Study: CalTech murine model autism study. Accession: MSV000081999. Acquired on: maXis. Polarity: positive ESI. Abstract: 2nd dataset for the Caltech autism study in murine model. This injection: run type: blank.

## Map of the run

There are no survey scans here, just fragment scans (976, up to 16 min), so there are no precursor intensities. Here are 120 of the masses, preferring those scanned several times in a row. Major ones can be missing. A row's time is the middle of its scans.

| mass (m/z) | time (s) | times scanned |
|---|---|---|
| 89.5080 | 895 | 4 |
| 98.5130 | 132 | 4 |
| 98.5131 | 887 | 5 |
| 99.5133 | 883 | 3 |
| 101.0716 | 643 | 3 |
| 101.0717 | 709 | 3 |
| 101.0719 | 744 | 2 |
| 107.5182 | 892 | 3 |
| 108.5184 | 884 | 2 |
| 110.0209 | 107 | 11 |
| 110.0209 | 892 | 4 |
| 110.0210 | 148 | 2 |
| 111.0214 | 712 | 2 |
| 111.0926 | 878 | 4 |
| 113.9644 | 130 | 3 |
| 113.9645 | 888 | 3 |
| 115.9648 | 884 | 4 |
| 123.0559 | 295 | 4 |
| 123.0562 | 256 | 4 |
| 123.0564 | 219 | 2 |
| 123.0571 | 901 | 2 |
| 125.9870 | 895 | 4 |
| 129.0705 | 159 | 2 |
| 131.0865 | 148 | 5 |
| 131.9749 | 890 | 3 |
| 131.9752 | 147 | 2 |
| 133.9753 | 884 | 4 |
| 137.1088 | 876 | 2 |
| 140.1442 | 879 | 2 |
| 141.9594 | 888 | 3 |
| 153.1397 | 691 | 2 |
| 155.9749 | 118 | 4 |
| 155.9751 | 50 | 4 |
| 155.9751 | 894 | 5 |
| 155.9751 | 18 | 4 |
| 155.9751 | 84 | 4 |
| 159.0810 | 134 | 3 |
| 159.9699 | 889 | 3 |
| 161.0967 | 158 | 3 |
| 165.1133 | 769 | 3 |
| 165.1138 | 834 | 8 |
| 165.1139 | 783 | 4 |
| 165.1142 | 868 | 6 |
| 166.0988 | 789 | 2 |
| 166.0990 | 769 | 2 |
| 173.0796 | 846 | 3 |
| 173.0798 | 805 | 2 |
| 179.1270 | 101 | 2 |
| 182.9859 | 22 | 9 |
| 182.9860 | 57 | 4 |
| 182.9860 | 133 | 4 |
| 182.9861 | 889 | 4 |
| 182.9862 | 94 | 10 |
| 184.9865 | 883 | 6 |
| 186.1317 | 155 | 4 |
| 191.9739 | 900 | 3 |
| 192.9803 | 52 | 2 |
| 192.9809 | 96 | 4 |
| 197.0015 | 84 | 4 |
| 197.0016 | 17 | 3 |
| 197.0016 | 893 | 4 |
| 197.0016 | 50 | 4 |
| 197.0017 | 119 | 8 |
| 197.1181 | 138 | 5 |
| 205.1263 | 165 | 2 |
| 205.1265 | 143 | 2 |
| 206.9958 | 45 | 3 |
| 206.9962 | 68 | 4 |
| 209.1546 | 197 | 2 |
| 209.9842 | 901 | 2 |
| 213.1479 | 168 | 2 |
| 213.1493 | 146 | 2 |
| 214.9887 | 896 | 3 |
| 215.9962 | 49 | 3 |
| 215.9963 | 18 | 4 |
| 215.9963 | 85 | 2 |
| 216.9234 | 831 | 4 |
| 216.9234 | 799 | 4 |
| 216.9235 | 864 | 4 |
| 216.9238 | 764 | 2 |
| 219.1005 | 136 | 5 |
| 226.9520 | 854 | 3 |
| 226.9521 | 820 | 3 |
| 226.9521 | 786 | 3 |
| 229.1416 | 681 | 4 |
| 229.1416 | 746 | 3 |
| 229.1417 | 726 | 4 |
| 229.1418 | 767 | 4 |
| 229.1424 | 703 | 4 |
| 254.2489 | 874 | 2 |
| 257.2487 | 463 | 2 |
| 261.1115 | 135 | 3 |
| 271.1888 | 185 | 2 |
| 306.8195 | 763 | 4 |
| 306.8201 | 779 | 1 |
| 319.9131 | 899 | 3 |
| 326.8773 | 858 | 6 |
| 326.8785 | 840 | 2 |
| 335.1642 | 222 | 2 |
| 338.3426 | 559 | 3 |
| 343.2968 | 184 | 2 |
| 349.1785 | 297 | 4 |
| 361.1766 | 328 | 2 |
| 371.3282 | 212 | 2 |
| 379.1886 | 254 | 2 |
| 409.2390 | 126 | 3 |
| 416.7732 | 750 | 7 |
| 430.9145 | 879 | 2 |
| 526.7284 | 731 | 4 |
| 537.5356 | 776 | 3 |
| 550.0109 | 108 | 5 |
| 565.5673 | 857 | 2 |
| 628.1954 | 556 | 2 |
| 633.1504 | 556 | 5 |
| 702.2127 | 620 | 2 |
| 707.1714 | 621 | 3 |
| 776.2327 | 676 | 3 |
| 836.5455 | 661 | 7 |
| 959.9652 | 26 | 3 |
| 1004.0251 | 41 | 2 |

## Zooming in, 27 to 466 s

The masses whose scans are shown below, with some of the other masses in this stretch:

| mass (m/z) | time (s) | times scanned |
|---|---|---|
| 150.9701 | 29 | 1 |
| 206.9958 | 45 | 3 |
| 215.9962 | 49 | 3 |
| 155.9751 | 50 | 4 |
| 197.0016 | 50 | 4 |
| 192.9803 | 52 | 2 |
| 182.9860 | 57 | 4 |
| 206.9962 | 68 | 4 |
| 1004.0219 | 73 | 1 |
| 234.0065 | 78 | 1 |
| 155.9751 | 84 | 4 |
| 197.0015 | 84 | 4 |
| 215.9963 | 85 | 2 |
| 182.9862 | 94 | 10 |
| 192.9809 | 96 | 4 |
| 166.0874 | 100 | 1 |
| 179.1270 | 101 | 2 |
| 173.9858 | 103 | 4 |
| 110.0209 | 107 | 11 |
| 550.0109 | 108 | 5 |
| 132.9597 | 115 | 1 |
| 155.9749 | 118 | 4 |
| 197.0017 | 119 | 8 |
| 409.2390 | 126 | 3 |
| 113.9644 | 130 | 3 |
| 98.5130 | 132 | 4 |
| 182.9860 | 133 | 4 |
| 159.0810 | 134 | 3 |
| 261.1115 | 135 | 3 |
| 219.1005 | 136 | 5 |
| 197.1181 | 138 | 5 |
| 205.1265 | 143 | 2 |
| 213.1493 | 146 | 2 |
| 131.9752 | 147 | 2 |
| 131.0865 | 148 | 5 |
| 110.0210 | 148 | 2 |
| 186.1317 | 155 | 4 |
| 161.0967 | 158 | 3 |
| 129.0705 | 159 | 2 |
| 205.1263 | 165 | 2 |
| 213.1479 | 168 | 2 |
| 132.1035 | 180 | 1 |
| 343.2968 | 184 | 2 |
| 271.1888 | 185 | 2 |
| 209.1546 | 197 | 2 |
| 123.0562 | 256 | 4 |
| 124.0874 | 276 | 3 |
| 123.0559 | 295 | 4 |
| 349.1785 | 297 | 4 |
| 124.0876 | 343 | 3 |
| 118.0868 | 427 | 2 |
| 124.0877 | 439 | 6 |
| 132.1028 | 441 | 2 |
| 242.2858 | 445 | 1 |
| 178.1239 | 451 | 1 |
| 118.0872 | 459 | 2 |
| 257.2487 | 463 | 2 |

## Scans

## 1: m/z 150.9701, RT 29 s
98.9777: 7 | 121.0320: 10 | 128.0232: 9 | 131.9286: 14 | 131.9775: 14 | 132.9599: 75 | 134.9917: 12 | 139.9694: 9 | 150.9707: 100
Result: Neutral losses: H2O to 132.9599. Candidate ion formulas, none certain: C3H3O5S+, score 0.24.

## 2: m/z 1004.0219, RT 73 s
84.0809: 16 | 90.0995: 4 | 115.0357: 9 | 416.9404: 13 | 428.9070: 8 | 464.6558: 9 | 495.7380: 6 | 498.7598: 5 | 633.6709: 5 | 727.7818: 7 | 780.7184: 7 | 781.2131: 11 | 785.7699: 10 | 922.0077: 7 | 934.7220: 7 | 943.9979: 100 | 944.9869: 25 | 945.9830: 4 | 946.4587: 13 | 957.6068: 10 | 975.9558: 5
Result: Neutral losses: C2H4O2 to 943.9979.

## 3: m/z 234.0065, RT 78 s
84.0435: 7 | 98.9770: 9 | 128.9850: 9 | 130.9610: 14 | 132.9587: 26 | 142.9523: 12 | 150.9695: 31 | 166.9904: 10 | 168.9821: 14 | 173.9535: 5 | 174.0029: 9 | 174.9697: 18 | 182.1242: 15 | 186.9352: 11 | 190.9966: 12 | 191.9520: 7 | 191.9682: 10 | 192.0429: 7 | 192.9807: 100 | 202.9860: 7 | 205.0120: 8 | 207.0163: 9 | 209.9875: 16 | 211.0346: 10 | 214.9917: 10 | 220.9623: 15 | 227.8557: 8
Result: Candidate ion formulas, none certain: C7H8NO6S+, score 0.47.

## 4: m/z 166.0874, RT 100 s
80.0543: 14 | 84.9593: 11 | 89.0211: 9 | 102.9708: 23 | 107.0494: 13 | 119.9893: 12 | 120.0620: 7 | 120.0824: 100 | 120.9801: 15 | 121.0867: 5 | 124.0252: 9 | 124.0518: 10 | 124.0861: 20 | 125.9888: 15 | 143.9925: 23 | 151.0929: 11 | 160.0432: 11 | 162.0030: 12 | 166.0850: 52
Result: Tentative composition C9H12NO2+. This scan alone may not settle the call.

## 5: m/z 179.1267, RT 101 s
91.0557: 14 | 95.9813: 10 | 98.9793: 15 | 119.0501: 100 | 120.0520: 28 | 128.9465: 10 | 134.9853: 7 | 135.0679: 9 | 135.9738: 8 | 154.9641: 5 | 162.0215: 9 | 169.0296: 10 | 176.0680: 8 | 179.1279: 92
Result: Tentative composition C11H16NO+. The selected precursor is its M+1 isotope peak. Estimated probability 0.68.

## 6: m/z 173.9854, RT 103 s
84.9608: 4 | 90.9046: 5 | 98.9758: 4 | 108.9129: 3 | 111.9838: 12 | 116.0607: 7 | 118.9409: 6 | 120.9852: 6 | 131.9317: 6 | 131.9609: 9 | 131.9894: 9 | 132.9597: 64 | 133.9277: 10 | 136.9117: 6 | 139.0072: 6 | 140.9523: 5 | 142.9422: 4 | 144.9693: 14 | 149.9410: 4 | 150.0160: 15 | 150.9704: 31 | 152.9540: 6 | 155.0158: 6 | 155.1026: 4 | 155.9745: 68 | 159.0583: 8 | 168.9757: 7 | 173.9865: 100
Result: Tentative composition C5H4NO4S+. Estimated probability 0.85.
Peak assignments: 111.9838 = C4H2NOS+ loss of CH2O3; 132.9597 = C3HO4S+ loss of C2H3N; 173.9865 = C5H4NO4S+ precursor

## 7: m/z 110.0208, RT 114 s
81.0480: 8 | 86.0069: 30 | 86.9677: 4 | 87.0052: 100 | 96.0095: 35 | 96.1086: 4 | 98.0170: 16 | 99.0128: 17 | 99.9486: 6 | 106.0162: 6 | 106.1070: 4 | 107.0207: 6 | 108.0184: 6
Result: Reads as inorganic or metal-containing ion. This scan alone may not settle the call. Estimated probability 0.90.

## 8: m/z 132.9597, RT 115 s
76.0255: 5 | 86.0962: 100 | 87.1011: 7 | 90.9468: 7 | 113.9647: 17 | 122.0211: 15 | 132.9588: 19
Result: Reads as inorganic or metal-containing ion. Estimated probability 0.80.

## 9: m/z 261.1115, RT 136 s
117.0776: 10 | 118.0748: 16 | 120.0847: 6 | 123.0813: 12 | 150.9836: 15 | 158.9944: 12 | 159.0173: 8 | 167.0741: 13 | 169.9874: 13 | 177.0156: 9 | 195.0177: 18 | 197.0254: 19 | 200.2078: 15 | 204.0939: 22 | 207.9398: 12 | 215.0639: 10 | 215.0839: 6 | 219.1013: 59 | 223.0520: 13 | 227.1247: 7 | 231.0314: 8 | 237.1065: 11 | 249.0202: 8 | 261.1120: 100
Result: Neutral losses: H2S to 227.1247, C2H2O to 219.1013.

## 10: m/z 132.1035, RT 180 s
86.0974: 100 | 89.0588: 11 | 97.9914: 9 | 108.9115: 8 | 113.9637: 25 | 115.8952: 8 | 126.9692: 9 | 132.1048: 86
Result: Neutral losses: CH2O2 to 86.0974.

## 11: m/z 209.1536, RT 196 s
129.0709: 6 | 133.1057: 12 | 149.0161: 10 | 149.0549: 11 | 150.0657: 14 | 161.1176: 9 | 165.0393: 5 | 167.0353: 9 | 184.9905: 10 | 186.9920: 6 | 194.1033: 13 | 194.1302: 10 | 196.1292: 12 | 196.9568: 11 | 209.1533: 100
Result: Tentative composition C13H21O2+.

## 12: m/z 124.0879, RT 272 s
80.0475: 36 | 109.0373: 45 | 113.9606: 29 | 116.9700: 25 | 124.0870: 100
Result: Tentative composition C6H10N3+. This scan alone may not settle the call.

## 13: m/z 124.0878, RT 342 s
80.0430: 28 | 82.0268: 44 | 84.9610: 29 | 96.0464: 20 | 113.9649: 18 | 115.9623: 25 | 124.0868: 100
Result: Tentative composition C6H10N3+. This scan alone may not settle the call.

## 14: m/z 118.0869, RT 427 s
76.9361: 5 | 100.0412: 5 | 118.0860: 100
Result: Tentative composition C5H12NO2+. This scan alone may not settle the call.

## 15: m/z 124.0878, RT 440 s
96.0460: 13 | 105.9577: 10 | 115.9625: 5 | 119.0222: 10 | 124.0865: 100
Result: Tentative composition C6H10N3+. This scan alone may not settle the call.

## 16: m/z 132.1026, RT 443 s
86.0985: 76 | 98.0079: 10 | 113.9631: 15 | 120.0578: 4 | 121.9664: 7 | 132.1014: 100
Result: Composition C6H14NO2+; not identified further. This scan alone may not settle the call.

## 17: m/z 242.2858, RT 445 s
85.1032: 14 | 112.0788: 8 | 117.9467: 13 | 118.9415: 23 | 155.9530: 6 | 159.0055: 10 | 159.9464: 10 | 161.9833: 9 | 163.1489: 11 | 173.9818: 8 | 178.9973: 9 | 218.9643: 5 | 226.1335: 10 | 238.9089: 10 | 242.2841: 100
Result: Tentative composition C16H36N+. This scan alone may not settle the call.

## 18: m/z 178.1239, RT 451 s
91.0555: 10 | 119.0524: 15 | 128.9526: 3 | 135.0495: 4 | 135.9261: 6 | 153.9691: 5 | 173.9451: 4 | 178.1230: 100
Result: Tentative composition C11H16NO+. This scan alone may not settle the call.

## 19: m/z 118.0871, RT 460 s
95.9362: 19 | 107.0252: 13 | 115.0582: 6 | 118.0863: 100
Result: Tentative composition C5H12NO2+. This scan alone may not settle the call.

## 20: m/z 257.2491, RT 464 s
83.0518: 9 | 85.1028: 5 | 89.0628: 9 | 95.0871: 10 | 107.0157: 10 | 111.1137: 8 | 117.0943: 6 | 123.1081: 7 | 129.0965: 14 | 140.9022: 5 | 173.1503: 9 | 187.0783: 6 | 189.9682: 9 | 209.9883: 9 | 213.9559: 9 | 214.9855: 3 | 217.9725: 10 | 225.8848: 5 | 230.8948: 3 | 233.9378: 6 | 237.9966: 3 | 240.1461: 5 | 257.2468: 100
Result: Composition C16H33O2+; not identified further. This scan alone may not settle the call.

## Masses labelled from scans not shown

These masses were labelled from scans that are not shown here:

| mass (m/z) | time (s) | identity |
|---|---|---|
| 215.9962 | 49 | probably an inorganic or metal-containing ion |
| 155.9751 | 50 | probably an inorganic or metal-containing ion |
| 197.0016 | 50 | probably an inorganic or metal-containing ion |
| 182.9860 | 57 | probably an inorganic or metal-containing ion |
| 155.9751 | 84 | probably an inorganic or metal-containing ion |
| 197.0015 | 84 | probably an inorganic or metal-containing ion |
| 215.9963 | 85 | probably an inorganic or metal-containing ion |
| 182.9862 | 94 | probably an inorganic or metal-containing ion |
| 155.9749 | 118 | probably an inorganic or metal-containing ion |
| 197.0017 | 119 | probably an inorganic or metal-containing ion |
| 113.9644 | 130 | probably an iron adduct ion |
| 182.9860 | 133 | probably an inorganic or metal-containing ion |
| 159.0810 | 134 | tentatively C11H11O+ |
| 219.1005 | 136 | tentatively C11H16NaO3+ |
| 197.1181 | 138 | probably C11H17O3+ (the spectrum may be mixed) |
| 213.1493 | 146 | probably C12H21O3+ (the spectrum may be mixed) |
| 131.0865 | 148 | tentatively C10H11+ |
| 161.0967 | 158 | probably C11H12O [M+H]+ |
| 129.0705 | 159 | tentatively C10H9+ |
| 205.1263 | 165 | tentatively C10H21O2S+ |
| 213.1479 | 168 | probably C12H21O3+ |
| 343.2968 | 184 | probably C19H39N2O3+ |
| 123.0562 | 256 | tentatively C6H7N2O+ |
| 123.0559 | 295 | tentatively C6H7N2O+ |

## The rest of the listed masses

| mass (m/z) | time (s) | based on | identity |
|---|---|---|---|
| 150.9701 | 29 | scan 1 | unknown |
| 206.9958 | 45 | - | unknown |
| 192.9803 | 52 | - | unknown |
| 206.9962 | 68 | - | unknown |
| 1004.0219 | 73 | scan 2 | unknown |
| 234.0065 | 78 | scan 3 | unknown |
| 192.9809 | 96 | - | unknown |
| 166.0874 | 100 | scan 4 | tentatively C9H12NO2+ |
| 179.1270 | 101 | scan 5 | perhaps an isotope peak of C11H16NO+ |
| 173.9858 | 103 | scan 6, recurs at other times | tentatively C5H4NO4S+ (perhaps background, or a peak's tail) |
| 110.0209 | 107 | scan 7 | probably an inorganic or metal-containing ion |
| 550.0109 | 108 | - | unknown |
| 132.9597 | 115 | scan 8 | probably an inorganic or metal-containing ion |
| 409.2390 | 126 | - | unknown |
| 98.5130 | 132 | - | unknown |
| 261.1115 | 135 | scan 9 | unknown |
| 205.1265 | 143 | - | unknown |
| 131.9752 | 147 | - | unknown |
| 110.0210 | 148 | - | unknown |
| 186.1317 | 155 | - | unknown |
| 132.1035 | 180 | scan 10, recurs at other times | unknown (perhaps background, or a peak's tail) |
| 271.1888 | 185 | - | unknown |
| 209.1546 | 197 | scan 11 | tentatively C13H21O2+ |
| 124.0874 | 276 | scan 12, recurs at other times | tentatively C6H10N3+ (perhaps background, or a peak's tail) |
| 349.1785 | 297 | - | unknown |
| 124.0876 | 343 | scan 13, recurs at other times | tentatively C6H10N3+ (perhaps background, or a peak's tail) |
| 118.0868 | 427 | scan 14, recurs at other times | tentatively C5H12NO2+ (perhaps background, or a peak's tail) |
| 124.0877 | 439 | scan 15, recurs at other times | tentatively C6H10N3+ (perhaps background, or a peak's tail) |
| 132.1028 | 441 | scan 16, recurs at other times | probably C6H14NO2+ (perhaps background, or a peak's tail) |
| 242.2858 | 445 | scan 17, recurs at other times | tentatively C16H36N+ (perhaps background, or a peak's tail) |
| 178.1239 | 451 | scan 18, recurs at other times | tentatively C11H16NO+ (perhaps background, or a peak's tail) |
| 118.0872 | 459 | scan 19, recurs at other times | tentatively C5H12NO2+ (perhaps background, or a peak's tail) |
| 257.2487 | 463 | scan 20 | probably C16H33O2+ |